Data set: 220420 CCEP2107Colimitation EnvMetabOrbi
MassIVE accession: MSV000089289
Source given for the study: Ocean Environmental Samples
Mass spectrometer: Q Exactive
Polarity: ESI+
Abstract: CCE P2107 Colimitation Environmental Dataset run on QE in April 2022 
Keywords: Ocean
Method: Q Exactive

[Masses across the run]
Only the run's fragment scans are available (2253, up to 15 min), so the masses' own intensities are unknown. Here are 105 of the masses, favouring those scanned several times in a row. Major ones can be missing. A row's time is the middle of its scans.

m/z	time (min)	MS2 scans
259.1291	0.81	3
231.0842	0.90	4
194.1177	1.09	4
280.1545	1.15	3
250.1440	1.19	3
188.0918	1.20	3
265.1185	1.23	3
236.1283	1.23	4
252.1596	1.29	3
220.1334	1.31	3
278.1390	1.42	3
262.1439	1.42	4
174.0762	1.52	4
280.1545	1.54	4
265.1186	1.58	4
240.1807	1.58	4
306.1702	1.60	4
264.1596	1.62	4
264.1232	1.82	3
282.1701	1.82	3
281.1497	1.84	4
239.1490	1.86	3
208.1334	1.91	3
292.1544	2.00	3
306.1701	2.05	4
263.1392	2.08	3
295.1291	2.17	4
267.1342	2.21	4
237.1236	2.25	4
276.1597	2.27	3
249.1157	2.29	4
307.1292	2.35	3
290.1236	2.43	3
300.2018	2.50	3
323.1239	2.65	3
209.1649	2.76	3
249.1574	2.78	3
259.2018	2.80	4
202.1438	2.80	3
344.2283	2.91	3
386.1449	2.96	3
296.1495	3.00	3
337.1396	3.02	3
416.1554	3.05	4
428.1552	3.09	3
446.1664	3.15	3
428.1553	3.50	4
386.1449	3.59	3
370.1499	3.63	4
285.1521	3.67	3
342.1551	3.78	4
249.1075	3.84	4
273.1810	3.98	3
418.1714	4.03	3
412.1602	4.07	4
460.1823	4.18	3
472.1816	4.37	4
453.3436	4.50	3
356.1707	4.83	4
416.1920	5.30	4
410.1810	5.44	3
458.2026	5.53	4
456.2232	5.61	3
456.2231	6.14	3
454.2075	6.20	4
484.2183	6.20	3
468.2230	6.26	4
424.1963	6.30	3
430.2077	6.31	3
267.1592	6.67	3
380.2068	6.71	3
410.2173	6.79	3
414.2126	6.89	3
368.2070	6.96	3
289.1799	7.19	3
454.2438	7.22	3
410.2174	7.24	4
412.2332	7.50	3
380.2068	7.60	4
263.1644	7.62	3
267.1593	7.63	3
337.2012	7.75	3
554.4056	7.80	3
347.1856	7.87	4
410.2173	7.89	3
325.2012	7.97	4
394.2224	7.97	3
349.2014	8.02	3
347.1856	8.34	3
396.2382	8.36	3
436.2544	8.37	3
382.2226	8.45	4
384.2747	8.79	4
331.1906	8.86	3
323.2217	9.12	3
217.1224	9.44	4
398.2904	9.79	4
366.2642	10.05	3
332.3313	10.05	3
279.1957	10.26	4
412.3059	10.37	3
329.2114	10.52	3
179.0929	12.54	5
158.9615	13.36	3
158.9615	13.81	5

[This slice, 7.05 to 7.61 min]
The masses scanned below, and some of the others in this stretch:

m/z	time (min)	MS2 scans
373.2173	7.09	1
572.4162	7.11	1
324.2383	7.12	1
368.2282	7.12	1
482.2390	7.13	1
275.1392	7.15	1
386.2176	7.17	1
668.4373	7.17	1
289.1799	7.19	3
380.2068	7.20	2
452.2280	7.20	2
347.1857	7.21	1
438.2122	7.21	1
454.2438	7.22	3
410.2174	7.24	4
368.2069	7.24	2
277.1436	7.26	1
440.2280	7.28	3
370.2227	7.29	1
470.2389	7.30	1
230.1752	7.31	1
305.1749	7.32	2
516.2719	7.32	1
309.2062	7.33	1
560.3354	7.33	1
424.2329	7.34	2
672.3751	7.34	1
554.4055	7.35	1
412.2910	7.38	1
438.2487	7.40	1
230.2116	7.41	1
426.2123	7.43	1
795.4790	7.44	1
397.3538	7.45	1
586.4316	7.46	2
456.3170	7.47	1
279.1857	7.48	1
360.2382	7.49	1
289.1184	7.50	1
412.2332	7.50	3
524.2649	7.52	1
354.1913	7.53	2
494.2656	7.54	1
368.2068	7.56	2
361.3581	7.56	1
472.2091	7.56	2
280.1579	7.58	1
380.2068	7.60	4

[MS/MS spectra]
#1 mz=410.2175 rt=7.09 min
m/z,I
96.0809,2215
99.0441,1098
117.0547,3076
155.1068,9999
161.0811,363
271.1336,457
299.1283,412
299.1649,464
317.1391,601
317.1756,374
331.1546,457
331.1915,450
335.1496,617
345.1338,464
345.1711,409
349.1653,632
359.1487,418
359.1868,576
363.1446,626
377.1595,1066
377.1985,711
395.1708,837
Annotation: Ion formula probably C21H32NO7+.
Assigned peaks:
- 349.1653: C19H25O6+ loss of C2H7NO
- 335.1496: C18H23O6+ loss of C3H9NO
- 331.1915: C20H27O4+ loss of CH5NO3
- 331.1546: C19H23O5+
- 317.1391: C18H21O5+
- 299.1649: C19H23O3+
- 299.1283: C18H19O4+
- 155.1068: C9H15O2+
- 117.0547: C5H9O3+
- 99.0441: C5H7O2+

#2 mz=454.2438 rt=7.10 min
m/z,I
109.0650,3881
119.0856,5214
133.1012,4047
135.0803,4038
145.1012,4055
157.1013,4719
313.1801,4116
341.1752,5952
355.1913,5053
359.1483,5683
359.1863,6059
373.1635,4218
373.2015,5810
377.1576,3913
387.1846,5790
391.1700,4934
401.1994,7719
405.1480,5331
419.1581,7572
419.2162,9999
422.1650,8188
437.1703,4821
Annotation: C23H36NO8+; most likely C23H32O8 as [M+NH4]+. No structure assigned.
Assigned peaks:
- 373.2015: C22H29O5+
- 359.1863: C21H27O5+
- 359.1483: C20H23O6+
- 355.1913: C22H27O4+
- 341.1752: C21H25O4+
- 313.1801: C20H25O3+
- 157.1013: C12H13+
- 135.0803: C9H11O+
- 119.0856: C9H11+
- 109.0650: C7H9O+

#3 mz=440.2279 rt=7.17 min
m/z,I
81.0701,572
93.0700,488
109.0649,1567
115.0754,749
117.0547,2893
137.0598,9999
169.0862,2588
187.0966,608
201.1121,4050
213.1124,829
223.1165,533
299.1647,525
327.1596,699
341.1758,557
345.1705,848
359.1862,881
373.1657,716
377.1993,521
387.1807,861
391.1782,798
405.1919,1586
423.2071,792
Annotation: C22H34NO8+; most likely C22H30O8 as [M+NH4]+. No structure assigned.
Assigned peaks:
- 405.1919: C22H29O7+ loss of H2O + NH3
- 387.1807: C22H27O6+ loss of 2 H2O + NH3
- 373.1657: C21H25O6+
- 359.1862: C21H27O5+
- 345.1705: C20H25O5+
- 341.1758: C21H25O4+
- 327.1596: C20H23O4+
- 299.1647: C19H23O3+
- 213.1124: C11H17O4+
- 201.1121: C10H17O4+
- 187.0966: C9H15O4+
- 169.0862: C9H13O3+
- 137.0598: C8H9O2+
- 117.0547: C5H9O3+
- 115.0754: C6H11O2+
- 109.0649: C7H9O+
- 93.0700: C7H9+
- 81.0701: C6H9+

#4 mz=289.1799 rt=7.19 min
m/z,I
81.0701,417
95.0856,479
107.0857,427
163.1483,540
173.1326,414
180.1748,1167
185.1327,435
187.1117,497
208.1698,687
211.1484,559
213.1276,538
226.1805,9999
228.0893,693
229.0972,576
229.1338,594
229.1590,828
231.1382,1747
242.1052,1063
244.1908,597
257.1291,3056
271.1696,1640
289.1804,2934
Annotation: Ion formula probably C18H25O3+. Some main peaks are unassigned, so the spectrum may be mixed.

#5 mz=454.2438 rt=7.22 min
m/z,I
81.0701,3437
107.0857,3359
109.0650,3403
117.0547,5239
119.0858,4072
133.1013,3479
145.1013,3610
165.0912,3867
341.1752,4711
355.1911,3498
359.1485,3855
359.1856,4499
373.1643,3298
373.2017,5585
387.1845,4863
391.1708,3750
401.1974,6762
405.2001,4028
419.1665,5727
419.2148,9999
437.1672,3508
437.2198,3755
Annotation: C23H36NO8+; most likely C23H32O8 as [M+NH4]+. No structure assigned.
Assigned peaks:
- 373.2017: C22H29O5+
- 373.1643: C21H25O6+
- 359.1856: C21H27O5+
- 359.1485: C20H23O6+
- 355.1911: C22H27O4+
- 341.1752: C21H25O4+
- 165.0912: C10H13O2+
- 119.0858: C9H11+
- 117.0547: C5H9O3+
- 109.0650: C7H9O+
- 107.0857: C8H11+
- 81.0701: C6H9+

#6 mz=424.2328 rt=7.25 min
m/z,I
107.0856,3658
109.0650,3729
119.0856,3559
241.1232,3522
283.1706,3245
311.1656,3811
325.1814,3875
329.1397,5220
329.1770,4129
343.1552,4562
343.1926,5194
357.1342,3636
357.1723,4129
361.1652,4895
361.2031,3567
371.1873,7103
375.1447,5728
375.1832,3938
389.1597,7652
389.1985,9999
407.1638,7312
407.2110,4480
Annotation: Ion formula C22H34NO7+; adduct and structure open. This scan alone may not settle the call.

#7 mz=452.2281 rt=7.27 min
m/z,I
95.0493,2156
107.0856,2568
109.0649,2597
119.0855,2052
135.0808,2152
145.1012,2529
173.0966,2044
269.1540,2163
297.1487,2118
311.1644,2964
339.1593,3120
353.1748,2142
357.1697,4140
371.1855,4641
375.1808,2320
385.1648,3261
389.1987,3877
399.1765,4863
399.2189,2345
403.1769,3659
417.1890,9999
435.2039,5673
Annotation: C23H34NO8+; most likely C23H30O8 as [M+NH4]+. No structure assigned.
Assigned peaks:
- 385.1648: C22H25O6+
- 375.1808: C21H27O6+ loss of C2H7NO2
- 371.1855: C22H27O5+
- 357.1697: C21H25O5+
- 353.1748: C22H25O4+
- 339.1593: C21H23O4+
- 311.1644: C20H23O3+
- 269.1540: C18H21O2+ loss of C5H13NO6
- 173.0966: C12H13O+
- 135.0808: C9H11O+
- 119.0855: C9H11+
- 109.0649: C7H9O+
- 107.0856: C8H11+
- 95.0493: C6H7O+

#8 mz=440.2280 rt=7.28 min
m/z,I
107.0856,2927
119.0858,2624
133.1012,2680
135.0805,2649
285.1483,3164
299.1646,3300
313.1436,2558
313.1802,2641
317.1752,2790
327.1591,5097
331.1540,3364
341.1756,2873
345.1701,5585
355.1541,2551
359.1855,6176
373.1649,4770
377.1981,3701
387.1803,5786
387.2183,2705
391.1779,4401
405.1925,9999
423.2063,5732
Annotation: C22H34NO8+; most likely C22H30O8 as [M+NH4]+. No structure assigned.
Assigned peaks:
- 387.1803: C22H27O6+ loss of 2 H2O + NH3
- 373.1649: C21H25O6+
- 359.1855: C21H27O5+
- 355.1541: C21H23O5+
- 345.1701: C20H25O5+
- 341.1756: C21H25O4+
- 331.1540: C19H23O5+
- 327.1591: C20H23O4+
- 317.1752: C19H25O4+ loss of C3H9NO4
- 313.1802: C20H25O3+
- 313.1436: C19H21O4+
- 299.1646: C19H23O3+
- 135.0805: C9H11O+
- 119.0858: C9H11+
- 107.0856: C8H11+

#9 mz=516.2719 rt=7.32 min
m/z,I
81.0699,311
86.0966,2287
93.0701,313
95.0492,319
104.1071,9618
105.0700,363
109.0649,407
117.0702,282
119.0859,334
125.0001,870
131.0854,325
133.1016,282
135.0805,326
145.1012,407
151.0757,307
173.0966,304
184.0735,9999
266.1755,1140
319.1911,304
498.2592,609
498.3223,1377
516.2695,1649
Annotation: A weak lead: LPC 17:5;O, C25H42NO8P, [M+H]+.
Assigned peaks:
- 516.2695: C25H43NO8P+ precursor
- 266.1755: C15H24NO3+
- 184.0735: C5H15NO4P+
- 125.0001: C2H6O4P+
- 109.0649: C7H9O+
- 104.1071: C5H14NO+
- 86.0966: C5H12N+

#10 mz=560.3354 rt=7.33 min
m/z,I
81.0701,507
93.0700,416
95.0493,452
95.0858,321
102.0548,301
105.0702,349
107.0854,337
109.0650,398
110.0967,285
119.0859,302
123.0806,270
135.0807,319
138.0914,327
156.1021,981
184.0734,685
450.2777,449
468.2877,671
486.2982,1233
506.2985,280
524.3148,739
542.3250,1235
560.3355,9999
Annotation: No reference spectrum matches. Formula candidates: C28H51NO8P+ 0.86. The first would be C28H50NO8P as [M+H]+. Assuming C28H51NO8P+: peaks explained: 542.3250 C28H49NO7P+, 524.3148 C28H47NO6P+, 486.2982 C25H45NO6P+, 468.2877 C25H43NO5P+, 450.2777 C25H41NO4P+, 184.0734 C5H15NO4P+, 156.1021 C8H14NO2+, 138.0914 C8H12NO+, 135.0807 C9H11O+, 123.0806 C8H11O+, 119.0859 C9H11+, 110.0967 C7H12N+, 109.0650 C7H9O+, 107.0854 C8H11+, 105.0702 C8H9+, 102.0548 C4H8NO2+, 95.0858 C7H11+, 95.0493 C6H7O+, 93.0700 C7H9+, 81.0701 C6H9+. Losses from the precursor: H2O to 542.3250, 2 H2O to 524.3148.

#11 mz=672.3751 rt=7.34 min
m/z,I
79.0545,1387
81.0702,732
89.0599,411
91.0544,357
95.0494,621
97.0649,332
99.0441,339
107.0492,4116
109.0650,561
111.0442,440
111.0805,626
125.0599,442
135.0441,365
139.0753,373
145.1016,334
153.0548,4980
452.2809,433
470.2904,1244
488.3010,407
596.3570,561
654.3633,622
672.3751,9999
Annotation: Ion formula probably C37H54NO10+.
Assigned peaks:
- 672.3751: C37H54NO10+ precursor
- 654.3633: C37H52NO9+ loss of H2O
- 596.3570: C35H50NO7+ loss of C2H4O3
- 488.3010: C28H42NO6+ loss of C9H12O4
- 470.2904: C28H40NO5+
- 452.2809: C28H38NO4+
- 153.0548: C8H9O3+
- 139.0753: C8H11O2+
- 135.0441: C8H7O2+
- 125.0599: C7H9O2+
- 111.0805: C7H11O+
- 111.0442: C6H7O2+
- 109.0650: C7H9O+
- 107.0492: C7H7O+
- 99.0441: C5H7O2+
- 97.0649: C6H9O+
- 95.0494: C6H7O+
- 91.0544: C7H7+
- 81.0702: C6H9+
- 79.0545: C6H7+

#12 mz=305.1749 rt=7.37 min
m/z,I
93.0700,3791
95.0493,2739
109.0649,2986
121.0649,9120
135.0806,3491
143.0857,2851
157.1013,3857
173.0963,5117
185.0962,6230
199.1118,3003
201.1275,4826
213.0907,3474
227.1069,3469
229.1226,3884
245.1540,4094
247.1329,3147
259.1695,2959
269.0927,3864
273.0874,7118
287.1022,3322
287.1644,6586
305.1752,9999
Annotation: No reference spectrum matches. Formula: undetermined. Losses from the precursor: H2O to 287.1644, CH2O2 to 259.1695, C2H4O2 to 245.1540. Fragments with one fitting formula: 157.1013 C12H13+, 143.0857 C11H11+, 135.0806 C9H11O+, 121.0649 C8H9O+, 109.0649 C7H9O+, 95.0493 C6H7O+, 93.0700 C7H9+.

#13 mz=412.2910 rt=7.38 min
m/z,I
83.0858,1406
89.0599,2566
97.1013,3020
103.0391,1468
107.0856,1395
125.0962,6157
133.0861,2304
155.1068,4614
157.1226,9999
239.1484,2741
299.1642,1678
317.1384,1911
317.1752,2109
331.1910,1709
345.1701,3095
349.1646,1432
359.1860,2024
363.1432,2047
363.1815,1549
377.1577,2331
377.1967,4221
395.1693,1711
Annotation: C19H42NO8+; most likely C19H38O8 as [M+NH4]+. No structure assigned. Some main peaks are unassigned, so the spectrum may be mixed.

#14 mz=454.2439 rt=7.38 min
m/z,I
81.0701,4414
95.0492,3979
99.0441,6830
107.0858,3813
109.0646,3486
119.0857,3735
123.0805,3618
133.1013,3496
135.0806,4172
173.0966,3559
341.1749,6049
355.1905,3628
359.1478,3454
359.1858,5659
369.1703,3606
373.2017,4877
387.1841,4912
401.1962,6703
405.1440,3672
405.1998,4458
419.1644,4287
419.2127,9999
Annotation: C23H36NO8+; most likely C23H32O8 as [M+NH4]+. No structure assigned.
Assigned peaks:
- 401.1962: C23H29O6+ loss of 2 H2O + NH3
- 373.2017: C22H29O5+
- 369.1703: C22H25O5+
- 359.1858: C21H27O5+
- 355.1905: C22H27O4+
- 341.1749: C21H25O4+
- 173.0966: C12H13O+
- 135.0806: C9H11O+
- 123.0805: C8H11O+
- 119.0857: C9H11+
- 109.0646: C7H9O+
- 107.0858: C8H11+
- 99.0441: C5H7O2+
- 95.0492: C6H7O+
- 81.0701: C6H9+

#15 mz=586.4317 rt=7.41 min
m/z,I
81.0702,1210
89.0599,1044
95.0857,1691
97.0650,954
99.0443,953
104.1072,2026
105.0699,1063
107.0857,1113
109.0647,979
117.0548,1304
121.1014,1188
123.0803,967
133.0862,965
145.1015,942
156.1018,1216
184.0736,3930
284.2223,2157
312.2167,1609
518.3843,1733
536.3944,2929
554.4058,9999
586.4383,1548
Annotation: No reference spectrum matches. Formula: undetermined. Losses from the precursor: CH4O to 554.4058. Fragments with one fitting formula: 156.1018 C8H14NO2+, 123.0803 C8H11O+, 121.1014 C9H13+, 117.0548 C5H9O3+, 109.0647 C7H9O+, 107.0857 C8H11+, 105.0699 C8H9+, 104.1072 C5H14NO+, 99.0443 C5H7O2+, 97.0650 C6H9O+, 95.0857 C7H11+, 89.0599 C4H9O2+, 81.0702 C6H9+. Often a marker: 104.1072 (choline); isomers are possible.

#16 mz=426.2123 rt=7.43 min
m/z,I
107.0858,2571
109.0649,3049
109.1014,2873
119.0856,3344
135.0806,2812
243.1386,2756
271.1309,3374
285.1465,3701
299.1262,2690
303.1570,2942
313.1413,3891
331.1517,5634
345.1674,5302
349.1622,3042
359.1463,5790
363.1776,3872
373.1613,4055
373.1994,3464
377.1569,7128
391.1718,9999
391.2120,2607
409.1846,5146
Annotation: Ion formula C21H32NO8+; adduct and structure open. This scan alone may not settle the call.

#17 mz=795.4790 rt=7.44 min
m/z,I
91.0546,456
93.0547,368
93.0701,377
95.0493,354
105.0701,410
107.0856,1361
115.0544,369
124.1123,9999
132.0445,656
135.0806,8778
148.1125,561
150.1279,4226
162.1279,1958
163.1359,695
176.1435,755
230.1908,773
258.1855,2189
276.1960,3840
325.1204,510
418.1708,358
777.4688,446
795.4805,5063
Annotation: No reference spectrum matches. Formula: undetermined. Fragments with one fitting formula: 162.1279 C11H16N+, 150.1279 C10H16N+, 148.1125 C10H14N+, 135.0806 C9H11O+, 124.1123 C8H14N+, 107.0856 C8H11+.

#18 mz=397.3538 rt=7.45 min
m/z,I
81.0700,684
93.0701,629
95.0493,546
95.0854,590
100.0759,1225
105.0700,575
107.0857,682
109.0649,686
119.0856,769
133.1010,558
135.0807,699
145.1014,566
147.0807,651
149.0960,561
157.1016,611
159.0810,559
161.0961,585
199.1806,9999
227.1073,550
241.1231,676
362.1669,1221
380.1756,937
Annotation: Possibly a dimer of the ion at 199.1806. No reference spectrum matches. Formula candidates: C22H45N4O2+ 0.37. Fragments with one fitting formula: 157.1016 C12H13+, 149.0960 C10H13O+, 135.0807 C9H11O+, 119.0856 C9H11+, 109.0649 C7H9O+, 107.0857 C8H11+, 105.0700 C8H9+, 100.0759 C5H10NO+, 95.0854 C7H11+, 95.0493 C6H7O+, 93.0701 C7H9+, 81.0700 C6H9+.

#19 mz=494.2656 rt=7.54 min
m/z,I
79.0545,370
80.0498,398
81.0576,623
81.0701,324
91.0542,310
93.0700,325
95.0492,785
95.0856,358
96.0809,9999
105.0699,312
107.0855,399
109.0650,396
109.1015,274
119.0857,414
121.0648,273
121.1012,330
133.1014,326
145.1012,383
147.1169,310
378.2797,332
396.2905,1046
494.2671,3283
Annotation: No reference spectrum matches. Formula candidates: C28H36N3O5+ 0.18. Fragments with one fitting formula: 96.0809 C6H10N+, 95.0492 C6H7O+.

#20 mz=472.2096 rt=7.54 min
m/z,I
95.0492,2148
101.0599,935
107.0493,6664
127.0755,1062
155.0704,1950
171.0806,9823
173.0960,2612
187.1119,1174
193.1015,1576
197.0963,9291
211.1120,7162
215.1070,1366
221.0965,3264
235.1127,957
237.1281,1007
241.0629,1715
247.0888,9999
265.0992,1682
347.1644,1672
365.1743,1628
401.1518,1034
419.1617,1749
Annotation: Ion formula probably C23H35ClNO7+.
Assigned peaks:
- 419.1617: C23H28ClO5+ loss of 2 H2O + NH3
- 401.1518: C23H26ClO4+
- 347.1644: C20H26ClNO2+•
- 265.0992: C15H18ClO2+
- 247.0888: C15H16ClO+
- 241.0629: C12H14ClO3+
- 237.1281: C17H17O+
- 235.1127: C17H15O+
- 221.0965: C16H13O+
- 215.1070: C14H15O2+
- 211.1120: C15H15O+
- 197.0963: C14H13O+
- 193.1015: C15H13+
- 187.1119: C13H15O+
- 173.0960: C12H13O+
- 171.0806: C12H11O+
- 155.0704: C8H11O3+
- 127.0755: C7H11O2+
- 107.0493: C7H7O+
- 101.0599: C5H9O2+
- 95.0492: C6H7O+

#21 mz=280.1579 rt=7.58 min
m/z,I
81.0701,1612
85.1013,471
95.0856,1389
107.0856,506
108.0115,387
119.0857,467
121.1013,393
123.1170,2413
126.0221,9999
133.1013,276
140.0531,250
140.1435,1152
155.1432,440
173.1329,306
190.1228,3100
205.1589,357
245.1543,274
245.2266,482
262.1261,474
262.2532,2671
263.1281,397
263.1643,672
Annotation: [M+H]+ of C12H25NO4S; probably Tau-C10:0, CCCCCCCCCC(=O)NCCS(=O)(=O)O or a near isomer. Class: Fatty Acyls.
Possible structures for C12H25NO4S [M+H]+ (probability):
- Tau-C10:0, CCCCCCCCCC(=O)NCCS(=O)(=O)O (0.14)
- other (0.86)
Assigned peaks:
- 190.1228: C12H16NO+
- 155.1432: C10H19O+ loss of C2H7NO3S
- 140.1435: C9H18N+ loss of C3H8O4S
- 126.0221: C2H8NO3S+ loss of C10H18O
- 123.1170: C9H15+
- 119.0857: C9H11+
- 107.0856: C8H11+
- 95.0856: C7H11+
- 85.1013: C6H13+ loss of C6H13NO4S
- 81.0701: C6H9+

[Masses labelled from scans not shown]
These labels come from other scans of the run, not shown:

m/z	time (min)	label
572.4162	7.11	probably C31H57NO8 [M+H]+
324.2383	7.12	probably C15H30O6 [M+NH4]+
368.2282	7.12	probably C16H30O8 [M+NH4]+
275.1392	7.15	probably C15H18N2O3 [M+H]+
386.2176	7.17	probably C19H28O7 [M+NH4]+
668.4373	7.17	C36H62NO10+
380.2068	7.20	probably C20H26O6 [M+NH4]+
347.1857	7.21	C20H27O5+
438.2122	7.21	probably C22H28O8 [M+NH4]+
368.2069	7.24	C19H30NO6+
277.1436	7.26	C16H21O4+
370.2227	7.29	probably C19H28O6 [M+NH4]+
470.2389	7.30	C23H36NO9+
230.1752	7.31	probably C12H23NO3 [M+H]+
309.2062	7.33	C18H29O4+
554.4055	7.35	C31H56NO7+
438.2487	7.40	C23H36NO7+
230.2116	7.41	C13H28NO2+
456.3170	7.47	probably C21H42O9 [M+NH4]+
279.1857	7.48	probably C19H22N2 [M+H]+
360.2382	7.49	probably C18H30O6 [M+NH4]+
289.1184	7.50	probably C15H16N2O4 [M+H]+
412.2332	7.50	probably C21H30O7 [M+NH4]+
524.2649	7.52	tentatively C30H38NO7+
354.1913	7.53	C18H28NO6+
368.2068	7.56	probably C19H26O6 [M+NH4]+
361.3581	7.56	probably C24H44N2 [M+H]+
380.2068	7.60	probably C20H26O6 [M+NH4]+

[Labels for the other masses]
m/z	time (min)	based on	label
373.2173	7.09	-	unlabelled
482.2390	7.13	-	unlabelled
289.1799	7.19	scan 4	tentatively C18H25O3+ (the spectrum may be mixed)
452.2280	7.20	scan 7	probably C23H30O8 [M+NH4]+
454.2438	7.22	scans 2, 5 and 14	probably C23H32O8 [M+NH4]+
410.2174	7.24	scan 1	tentatively C21H32NO7+
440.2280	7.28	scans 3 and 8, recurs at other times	probably C22H30O8 [M+NH4]+ (perhaps background, or a peak's tail)
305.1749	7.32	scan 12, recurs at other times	unlabelled (perhaps background, or a peak's tail)
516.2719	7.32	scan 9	tentatively LPC 17:5;O, C25H42NO8P [M+H]+
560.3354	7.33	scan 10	unlabelled
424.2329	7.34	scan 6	probably C22H34NO7+
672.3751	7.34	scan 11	tentatively C37H54NO10+
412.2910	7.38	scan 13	probably C19H38O8 [M+NH4]+ (the spectrum may be mixed)
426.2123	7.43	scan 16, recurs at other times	probably C21H32NO8+ (perhaps background, or a peak's tail)
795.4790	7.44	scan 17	unlabelled
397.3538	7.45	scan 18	unlabelled
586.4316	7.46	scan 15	unlabelled
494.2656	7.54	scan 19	unlabelled
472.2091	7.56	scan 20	tentatively C23H35ClNO7+
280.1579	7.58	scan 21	likely Tau-C10:0 or an isomer, C12H25NO4S [M+H]+